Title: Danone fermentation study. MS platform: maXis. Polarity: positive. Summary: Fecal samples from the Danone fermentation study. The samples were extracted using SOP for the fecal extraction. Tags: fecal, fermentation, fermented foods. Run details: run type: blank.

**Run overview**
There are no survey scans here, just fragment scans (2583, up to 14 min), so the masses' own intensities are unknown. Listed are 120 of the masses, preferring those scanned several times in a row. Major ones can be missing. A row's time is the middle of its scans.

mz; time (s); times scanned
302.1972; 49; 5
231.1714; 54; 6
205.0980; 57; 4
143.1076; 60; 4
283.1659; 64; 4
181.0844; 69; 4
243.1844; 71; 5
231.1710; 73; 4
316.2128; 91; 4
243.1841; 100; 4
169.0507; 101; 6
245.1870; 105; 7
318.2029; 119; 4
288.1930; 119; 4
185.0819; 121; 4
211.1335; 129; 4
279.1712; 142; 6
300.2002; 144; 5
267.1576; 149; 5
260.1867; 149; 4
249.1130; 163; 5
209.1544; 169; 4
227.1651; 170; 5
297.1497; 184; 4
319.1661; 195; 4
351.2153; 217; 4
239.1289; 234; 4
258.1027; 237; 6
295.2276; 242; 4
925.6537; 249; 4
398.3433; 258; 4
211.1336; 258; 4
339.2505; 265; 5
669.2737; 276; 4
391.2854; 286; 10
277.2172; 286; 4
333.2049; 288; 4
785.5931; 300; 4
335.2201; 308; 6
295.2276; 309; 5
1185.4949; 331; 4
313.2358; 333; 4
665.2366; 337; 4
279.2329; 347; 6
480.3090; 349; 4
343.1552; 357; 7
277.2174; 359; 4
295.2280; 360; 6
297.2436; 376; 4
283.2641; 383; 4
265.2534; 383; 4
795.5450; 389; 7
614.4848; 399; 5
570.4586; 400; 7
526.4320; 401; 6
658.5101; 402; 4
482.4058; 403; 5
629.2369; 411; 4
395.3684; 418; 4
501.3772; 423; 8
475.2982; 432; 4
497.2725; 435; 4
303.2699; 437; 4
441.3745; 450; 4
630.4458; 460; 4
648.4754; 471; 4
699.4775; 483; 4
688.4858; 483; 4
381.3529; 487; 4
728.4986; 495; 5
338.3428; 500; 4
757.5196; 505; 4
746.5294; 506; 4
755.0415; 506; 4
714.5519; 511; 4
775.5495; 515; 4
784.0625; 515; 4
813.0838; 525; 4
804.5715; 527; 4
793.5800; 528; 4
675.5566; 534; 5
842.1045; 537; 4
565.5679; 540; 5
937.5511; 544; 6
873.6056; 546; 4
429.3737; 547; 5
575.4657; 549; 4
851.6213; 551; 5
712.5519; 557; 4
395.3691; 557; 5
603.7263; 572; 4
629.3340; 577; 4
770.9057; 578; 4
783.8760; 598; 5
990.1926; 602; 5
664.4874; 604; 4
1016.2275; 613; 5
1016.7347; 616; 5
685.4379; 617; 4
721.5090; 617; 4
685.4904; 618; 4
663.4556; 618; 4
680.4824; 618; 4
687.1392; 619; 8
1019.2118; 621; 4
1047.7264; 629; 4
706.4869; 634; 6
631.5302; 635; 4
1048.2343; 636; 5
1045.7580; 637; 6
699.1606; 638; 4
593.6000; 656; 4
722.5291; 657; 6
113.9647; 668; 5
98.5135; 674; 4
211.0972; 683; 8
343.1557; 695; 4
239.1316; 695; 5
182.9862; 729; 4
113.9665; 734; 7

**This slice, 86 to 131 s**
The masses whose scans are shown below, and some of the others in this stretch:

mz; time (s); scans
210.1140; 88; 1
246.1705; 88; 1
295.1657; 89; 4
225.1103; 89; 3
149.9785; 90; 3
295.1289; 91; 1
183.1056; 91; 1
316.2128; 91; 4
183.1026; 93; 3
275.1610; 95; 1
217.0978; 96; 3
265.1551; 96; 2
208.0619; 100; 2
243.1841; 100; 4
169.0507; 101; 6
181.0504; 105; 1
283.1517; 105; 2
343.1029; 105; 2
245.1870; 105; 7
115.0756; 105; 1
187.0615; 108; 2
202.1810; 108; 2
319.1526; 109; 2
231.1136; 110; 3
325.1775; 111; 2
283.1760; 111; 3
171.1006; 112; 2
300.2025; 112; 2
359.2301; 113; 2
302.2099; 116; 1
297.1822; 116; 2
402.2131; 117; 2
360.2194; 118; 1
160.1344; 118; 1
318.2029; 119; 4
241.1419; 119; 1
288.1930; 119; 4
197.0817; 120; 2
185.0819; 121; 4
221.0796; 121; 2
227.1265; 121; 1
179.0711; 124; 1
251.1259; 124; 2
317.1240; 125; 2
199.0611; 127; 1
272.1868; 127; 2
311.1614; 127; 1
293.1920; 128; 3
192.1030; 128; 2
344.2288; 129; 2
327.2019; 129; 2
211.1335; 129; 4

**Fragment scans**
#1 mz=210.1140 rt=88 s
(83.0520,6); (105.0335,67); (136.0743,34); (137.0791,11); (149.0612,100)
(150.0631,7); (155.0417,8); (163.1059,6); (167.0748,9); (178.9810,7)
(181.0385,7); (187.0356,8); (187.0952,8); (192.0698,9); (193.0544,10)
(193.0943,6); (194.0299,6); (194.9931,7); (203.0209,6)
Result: Tentative composition C11H16NO3+.
Assigned peaks: 149.0612 = C9H9O2+ (loss of C2H7NO); 105.0335 = C7H5O+

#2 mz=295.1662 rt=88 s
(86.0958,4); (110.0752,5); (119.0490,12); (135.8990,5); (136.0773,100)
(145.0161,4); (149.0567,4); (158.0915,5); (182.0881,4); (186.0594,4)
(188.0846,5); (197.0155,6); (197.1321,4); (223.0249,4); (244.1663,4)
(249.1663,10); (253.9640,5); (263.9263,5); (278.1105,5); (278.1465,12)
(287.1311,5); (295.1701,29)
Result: C15H23N2O4+; most likely C15H22N2O4 as [M+H]+. No structure assigned. Class: Carboxylic acids and derivatives.
Assigned peaks: 295.1701 = precursor; 136.0773 = C8H10NO+; 119.0490 = C8H7O+

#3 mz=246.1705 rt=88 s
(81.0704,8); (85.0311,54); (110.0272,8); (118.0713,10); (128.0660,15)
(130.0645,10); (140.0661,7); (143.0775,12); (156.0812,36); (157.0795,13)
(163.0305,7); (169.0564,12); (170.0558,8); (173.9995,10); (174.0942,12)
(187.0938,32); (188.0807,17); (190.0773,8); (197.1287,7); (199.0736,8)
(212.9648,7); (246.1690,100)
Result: Fragments with one fitting formula: 81.0704 C6H9+.

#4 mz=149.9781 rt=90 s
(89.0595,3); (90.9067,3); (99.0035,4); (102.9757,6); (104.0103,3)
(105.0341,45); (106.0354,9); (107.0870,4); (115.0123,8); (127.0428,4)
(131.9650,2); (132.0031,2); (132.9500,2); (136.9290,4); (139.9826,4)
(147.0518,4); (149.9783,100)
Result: Not annotated.

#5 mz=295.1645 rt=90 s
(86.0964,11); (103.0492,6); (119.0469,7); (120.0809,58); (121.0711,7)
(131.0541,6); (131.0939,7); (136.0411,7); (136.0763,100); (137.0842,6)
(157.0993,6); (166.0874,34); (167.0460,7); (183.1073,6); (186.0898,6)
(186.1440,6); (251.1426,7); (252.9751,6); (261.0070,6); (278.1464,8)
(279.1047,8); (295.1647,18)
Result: [M+H]+ of C15H22N2O4; a weak lead is H-Tyr-Leu-OH, CC(C)CC(NC(=O)C(N)Cc1ccc(O)cc1)C(=O)O or something close to it. Class: Carboxylic acids and derivatives.
Assigned peaks: 295.1647 = precursor; 167.0460 = C7H7N2O3+; 166.0874 = C9H12NO2+; 136.0763 = C8H10NO+; 136.0411 = C7H6NO2+; 120.0809 = C8H10N+; 119.0469 = C3H7N2O3+; 86.0964 = C5H12N+
Chance of each structure for C15H22N2O4 [M+H]+: 0.08 H-Tyr-Leu-OH, CC(C)CC(NC(=O)C(N)Cc1ccc(O)cc1)C(=O)O; 0.04 H-Leu-Tyr-OH, CC(C)CC(N)C(=O)NC(Cc1ccc(O)cc1)C(=O)O; 0.88 something else

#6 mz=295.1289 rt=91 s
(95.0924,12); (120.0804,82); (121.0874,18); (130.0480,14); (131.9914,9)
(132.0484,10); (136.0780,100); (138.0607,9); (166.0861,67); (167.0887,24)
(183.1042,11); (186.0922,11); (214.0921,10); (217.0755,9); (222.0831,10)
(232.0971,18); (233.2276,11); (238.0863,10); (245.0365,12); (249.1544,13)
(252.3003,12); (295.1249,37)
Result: The ion is C14H19N2O5+.

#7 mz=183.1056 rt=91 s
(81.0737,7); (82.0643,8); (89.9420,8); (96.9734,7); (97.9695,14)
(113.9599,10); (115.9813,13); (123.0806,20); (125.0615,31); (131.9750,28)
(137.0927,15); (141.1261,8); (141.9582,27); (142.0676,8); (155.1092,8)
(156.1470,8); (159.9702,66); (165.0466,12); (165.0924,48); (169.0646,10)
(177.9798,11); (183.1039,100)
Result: Likely inorganic or metal-containing ion. This scan alone may not settle the call.

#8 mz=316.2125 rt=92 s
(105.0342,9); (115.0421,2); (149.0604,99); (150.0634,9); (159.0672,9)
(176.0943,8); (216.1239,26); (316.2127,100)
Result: [M+H]+ of C16H29NO5; a weak lead is COC(=O)CCC(=O)OCCN1C(C)(C)CC(O)CC1(C)C or something close to it. This scan alone may not settle the call.
Assigned peaks: 316.2127 = precursor; 216.1239 = C10H18NO4+; 149.0604 = C9H9O2+; 105.0342 = C7H5O+
Chance of each structure for C16H29NO5 [M+H]+: 0.33 COC(=O)CCC(=O)OCCN1C(C)(C)CC(O)CC1(C)C; 0.06 C=C(CC(=O)OC)OOCCN1C(C)(C)CC(O)CC1(C)C; 0.04 COC(=O)CCC(=O)OCCN1C(C)(C)CCC(O)C1(C)C; 0.57 something else

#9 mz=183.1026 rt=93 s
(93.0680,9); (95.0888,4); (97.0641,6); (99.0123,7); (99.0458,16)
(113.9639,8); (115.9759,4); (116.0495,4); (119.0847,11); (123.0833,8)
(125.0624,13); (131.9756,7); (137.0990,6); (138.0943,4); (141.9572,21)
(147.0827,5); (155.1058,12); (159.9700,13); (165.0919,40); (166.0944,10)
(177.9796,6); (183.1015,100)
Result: C10H15O3+; most likely C10H14O3 as [M+H]+. No structure assigned.

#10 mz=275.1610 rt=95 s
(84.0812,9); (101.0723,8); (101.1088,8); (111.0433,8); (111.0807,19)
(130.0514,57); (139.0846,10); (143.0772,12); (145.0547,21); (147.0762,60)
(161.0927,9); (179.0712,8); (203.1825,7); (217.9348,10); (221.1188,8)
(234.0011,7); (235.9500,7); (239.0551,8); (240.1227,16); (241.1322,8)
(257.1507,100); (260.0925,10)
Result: C12H23N2O5+; most likely C12H22N2O5 as [M+H]+. No structure assigned.
Assigned peaks: 257.1507 = C12H21N2O4+ (loss of H2O); 240.1227 = C12H18NO4+ (loss of H2O + NH3); 179.0712 = C10H11O3+; 161.0927 = C6H13N2O3+; 147.0762 = C5H11N2O3+; 130.0514 = C5H8NO3+; 111.0807 = C7H11O+; 101.1088 = C5H13N2+; 101.0723 = C4H9N2O+; 84.0812 = C5H10N+
Chance of each structure for C12H22N2O5 [M+H]+: 0.15 N(2)-(3-hydroxy-3-methylhexanoyl)-glutamine, CCCC(C)(O)CC(=O)NC(CCC(N)=O)C(=O)O; 0.03 NC(=O)CCC(NC(=O)CCCCCCO)C(=O)O (in silico); 0.03 5-amino-2-(3-hydroxyheptanoylamino)-5-oxopentanoic acid, CCCCC(O)CC(=O)NC(CCC(N)=O)C(=O)O (in silico); 0.79 something else

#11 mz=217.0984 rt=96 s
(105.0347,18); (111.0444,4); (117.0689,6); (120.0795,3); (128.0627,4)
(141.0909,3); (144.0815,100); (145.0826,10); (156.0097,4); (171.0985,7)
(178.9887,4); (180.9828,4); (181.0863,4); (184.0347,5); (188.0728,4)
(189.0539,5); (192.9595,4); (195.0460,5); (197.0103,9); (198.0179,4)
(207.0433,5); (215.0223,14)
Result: Tentative composition C12H13N2O2+.
Assigned peaks: 144.0815 = C10H10N+ (loss of C2H3NO2); 105.0347 = C7H5O+

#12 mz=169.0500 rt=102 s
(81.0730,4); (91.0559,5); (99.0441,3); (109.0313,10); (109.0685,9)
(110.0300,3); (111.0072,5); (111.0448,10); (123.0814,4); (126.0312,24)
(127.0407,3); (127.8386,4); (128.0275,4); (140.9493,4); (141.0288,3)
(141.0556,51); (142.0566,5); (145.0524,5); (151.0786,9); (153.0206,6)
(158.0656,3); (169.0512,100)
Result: C8H9O4+; most likely C8H8O4 as [M+H]+. No structure assigned.
Assigned peaks: 169.0512 = precursor; 141.0556 = C7H9O3+ (loss of CO); 127.0407 = C6H7O3+ (loss of C2H2O); 126.0312 = C6H6O3+•; 111.0448 = C6H7O2+ (loss of C2H2O2); 111.0072 = C5H3O3+ (loss of C3H6O); 99.0441 = C5H7O2+ (loss of C3H2O2)
Chance of each structure for C8H8O4 [M+H]+: 0.07 3-methoxy-5-methylcyclohex-5-ene-1,2,4-trione, COC1C(=O)C(=O)C=C(C)C1=O; 0.06 2,6-Dimethoxyquinone, COC1=CC(=O)C=C(OC)C1=O; 0.87 something else

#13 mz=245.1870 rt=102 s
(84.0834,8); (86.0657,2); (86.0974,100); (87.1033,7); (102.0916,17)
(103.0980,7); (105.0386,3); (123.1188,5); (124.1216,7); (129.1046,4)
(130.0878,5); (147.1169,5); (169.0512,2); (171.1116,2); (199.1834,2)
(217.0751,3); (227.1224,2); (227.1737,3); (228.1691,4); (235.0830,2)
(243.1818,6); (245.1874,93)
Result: C12H25N2O3+; most likely C12H24N2O3 as [M+H]+. No structure assigned. Class: Carboxylic acids and derivatives.
Assigned peaks: 245.1874 = precursor; 147.1169 = C11H15+; 130.0878 = C6H12NO2+; 102.0916 = C5H12NO+; 86.0974 = C5H12N+
Chance of each structure for C12H24N2O3 [M+H]+: 0.23 Leucylleucine, CC(C)CC(N)C(=O)NC(CC(C)C)C(=O)O; 0.06 H-Leu-Ile-OH, CCC(C)C(NC(=O)C(N)CC(C)C)C(=O)O; 0.71 something else

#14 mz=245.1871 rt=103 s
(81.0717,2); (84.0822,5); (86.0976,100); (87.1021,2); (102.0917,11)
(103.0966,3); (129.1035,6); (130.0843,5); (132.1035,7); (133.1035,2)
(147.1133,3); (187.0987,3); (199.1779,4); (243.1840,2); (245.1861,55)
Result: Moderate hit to Leucylleucine, CC(C)CC(N)C(=O)NC(CC(C)C)C(=O)O; C12H24N2O3 as [M+H]+. The formula is firmer than the structure. Ambiguous: H-Leu-Ile-OH (CCC(C)C(NC(=O)C(N)CC(C)C)C(=O)O) fits too.
Assigned peaks: 245.1861 = precursor; 147.1133 = C6H15N2O2+ (loss of C6H10O); 132.1035 = C6H14NO2+; 86.0976 = C5H12N+

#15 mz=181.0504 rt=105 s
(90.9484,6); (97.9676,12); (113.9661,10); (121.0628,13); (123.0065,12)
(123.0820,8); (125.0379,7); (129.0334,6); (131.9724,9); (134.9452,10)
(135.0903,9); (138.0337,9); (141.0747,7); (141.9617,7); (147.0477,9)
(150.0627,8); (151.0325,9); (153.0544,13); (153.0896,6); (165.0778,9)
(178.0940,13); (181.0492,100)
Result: Tentative composition C9H9O4+. The call may need more than this one scan.

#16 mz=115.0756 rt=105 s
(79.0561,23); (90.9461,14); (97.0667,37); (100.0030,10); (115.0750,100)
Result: The ion is C6H11O2+. This scan alone may not settle the call.

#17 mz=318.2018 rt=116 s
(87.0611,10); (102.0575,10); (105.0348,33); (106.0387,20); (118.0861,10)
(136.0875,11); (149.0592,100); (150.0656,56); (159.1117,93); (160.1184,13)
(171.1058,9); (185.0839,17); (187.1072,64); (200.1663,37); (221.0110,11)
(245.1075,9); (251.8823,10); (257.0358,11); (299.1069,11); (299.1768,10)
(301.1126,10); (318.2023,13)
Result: Tentative composition C14H28N3O5+. This scan alone may not settle the call.

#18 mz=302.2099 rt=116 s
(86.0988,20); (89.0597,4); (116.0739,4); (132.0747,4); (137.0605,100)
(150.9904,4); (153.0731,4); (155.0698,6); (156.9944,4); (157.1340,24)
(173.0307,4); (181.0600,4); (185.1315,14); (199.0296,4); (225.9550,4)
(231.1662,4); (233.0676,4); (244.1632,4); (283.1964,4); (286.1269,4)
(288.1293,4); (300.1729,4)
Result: C14H28N3O4+; most likely C14H27N3O4 as [M+H]+. No structure assigned. This scan alone may not settle the call.
Assigned peaks: 157.1340 = C8H17N2O+; 137.0605 = C8H9O2+
Chance of each structure for C14H27N3O4 [M+H]+: 0.15 Ala-Leu-Val, CC(C)CC(NC(=O)C(C)N)C(=O)NC(C(=O)O)C(C)C; 0.08 Ala-Ile-Val, CCC(C)C(NC(=O)C(C)N)C(=O)NC(C(=O)O)C(C)C; 0.03 Ala-Val-Leu, CC(C)CC(NC(=O)C(NC(=O)C(C)N)C(C)C)C(=O)O; 0.74 something else

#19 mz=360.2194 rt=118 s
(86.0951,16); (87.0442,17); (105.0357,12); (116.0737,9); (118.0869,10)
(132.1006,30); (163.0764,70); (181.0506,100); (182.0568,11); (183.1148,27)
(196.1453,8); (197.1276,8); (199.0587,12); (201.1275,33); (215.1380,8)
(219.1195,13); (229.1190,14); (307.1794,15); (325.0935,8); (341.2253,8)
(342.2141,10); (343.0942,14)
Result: Tentative composition C21H30NO4+.
Assigned peaks: 307.1794 = C17H25NO4+•; 201.1275 = C14H17O+; 181.0506 = C9H9O4+; 163.0764 = C10H11O2+; 118.0869 = C5H12NO2+; 87.0442 = C4H7O2+

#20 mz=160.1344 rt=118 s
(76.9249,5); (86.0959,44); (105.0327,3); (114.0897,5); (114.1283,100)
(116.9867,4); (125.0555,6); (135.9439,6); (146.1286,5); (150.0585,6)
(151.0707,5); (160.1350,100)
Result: Tentative composition C8H18NO2+.
Assigned peaks: 160.1350 = precursor; 114.1283 = C7H16N+ (loss of CH2O2); 86.0959 = C5H12N+ (loss of C3H6O2)

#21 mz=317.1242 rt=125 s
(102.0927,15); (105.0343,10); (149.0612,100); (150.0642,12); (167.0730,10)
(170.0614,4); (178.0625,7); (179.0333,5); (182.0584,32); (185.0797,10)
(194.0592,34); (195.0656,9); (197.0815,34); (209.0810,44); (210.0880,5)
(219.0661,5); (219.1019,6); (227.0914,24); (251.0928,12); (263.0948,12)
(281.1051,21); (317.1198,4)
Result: The ion is C14H21O8+. May be an in-source fragment.
Assigned peaks: 281.1051 = C14H17O6+ (loss of 2 H2O); 251.0928 = C13H15O5+; 227.0914 = C11H15O5+ (loss of C3H6O3); 219.1019 = C13H15O3+; 219.0661 = C12H11O4+; 209.0810 = C11H13O4+; 197.0815 = C10H13O4+; 195.0656 = C10H11O4+; 194.0592 = C10H10O4+•; 182.0584 = C9H10O4+•; 149.0612 = C9H9O2+; 105.0343 = C7H5O+

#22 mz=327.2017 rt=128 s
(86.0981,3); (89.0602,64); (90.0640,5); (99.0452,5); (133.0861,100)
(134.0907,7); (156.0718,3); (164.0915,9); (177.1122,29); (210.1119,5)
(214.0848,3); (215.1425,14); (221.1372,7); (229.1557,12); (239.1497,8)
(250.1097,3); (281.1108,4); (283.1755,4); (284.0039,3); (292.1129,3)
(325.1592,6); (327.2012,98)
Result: Best structure, with high confidence: heptaethylene glycol, OCCOCCOCCOCCOCCOCCOCCO (C14H30O8, [M+H]+). Class: Organooxygen compounds.
Assigned peaks: 327.2012 = precursor; 239.1497 = C10H23O6+ (*OCCOCCOCCOCCOCCO); 177.1122 = C8H17O4+ (*CCOCCOCCOCCO); 133.0861 = C6H13O3+ (*CCOCCOCCO); 99.0452 = C5H7O2+; 89.0602 = C4H9O2+ (*CCOCCO)
Chance of each structure for C14H30O8 [M+H]+: 0.91 heptaethylene glycol, OCCOCCOCCOCCOCCOCCOCCO; 0.09 something else

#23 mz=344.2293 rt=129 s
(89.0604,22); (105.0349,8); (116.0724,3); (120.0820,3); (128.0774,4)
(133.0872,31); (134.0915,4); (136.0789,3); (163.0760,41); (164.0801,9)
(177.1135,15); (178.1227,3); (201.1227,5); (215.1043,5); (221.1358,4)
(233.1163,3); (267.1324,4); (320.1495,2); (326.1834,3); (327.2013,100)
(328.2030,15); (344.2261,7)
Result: Comes out with scan 22, and the two masses fit one molecule, C14H30O8, as [M+H]+ there and [M+NH4]+ here. Best structure, with high confidence: heptaethylene glycol, OCCOCCOCCOCCOCCOCCOCCO (C14H30O8, [M+NH4]+). Class: Organooxygen compounds.
Assigned peaks: 344.2261 = precursor; 327.2013 = C14H31O8+ (loss of NH3); 177.1135 = C8H17O4+ (*CCOCCOCCOCCO); 163.0760 = C10H11O2+; 133.0872 = C6H13O3+ (*CCOCCOCCO); 105.0349 = C7H5O+; 89.0604 = C4H9O2+ (*CCOCCO)
Chance of each structure for C14H30O8 [M+NH4]+: 0.90 heptaethylene glycol, OCCOCCOCCOCCOCCOCCOCCO; 0.10 something else

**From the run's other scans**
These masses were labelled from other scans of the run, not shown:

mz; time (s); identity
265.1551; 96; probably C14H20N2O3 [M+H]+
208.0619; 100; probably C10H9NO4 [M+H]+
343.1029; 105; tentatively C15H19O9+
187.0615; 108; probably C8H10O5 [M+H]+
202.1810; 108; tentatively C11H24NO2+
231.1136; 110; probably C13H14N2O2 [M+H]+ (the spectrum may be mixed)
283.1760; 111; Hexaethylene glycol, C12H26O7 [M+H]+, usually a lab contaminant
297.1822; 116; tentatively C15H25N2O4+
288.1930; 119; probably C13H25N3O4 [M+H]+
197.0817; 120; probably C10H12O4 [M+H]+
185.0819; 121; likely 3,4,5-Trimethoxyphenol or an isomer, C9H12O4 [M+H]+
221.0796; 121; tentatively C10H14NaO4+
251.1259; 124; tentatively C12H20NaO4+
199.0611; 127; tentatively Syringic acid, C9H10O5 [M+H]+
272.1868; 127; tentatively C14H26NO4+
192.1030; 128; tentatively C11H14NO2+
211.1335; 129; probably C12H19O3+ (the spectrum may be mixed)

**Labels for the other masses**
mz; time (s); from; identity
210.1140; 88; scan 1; tentatively C11H16NO3+
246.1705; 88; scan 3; unknown
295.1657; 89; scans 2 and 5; tentatively H-Tyr-Leu-OH or an isomer, C15H22N2O4 [M+H]+
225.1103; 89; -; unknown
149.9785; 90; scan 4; unknown
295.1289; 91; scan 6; probably C14H19N2O5+
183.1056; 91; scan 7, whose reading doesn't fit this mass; unknown
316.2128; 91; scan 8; tentatively COC(=O)CCC(=O)OCCN1C(C)(C)CC(O)CC1(C)C or an isomer, C16H29NO5 [M+H]+, usually a lab contaminant
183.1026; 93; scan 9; probably C10H14O3 [M+H]+
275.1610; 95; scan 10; probably C12H22N2O5 [M+H]+
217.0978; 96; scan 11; tentatively C12H13N2O2+
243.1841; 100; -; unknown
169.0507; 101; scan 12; probably C8H8O4 [M+H]+
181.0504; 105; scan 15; tentatively C9H9O4+
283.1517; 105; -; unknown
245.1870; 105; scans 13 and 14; tentatively Leucylleucine or an isomer, C12H24N2O3 [M+H]+
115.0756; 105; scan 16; probably C6H11O2+
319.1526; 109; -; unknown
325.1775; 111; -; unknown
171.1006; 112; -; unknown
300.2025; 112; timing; probably [M+NH4]+ of the molecule that gives 283.1760 (Hexaethylene glycol), usually a lab contaminant
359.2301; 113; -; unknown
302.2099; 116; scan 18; probably C14H27N3O4 [M+H]+
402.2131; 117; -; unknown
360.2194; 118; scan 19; tentatively C21H30NO4+
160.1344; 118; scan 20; tentatively C8H18NO2+
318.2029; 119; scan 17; tentatively C14H28N3O5+
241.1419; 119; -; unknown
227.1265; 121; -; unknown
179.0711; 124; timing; probably [M+H-H2O]+ of the molecule that gives 197.0817 (C10H12O4)
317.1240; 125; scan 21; C14H21O8+
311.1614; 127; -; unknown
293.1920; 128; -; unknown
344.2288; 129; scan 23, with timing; probably [M+NH4]+ of the molecule that gives 327.2019 (heptaethylene glycol), usually a lab contaminant
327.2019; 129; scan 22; heptaethylene glycol, C14H30O8 [M+H]+, usually a lab contaminant

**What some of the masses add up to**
- At 111 s, 2 masses probably come from one molecule, Hexaethylene glycol (C12H26O7), usually a lab contaminant: 283.1760 [M+H]+ and 300.2025 [M+NH4]+.
- At 120 s, 2 masses probably come from one molecule, C10H12O4: 197.0817 [M+H]+ and 179.0711 [M+H-H2O]+.
- At 129 s, 2 masses probably come from one molecule, heptaethylene glycol (C14H30O8), usually a lab contaminant: 327.2019 [M+H]+ and 344.2288 [M+NH4]+.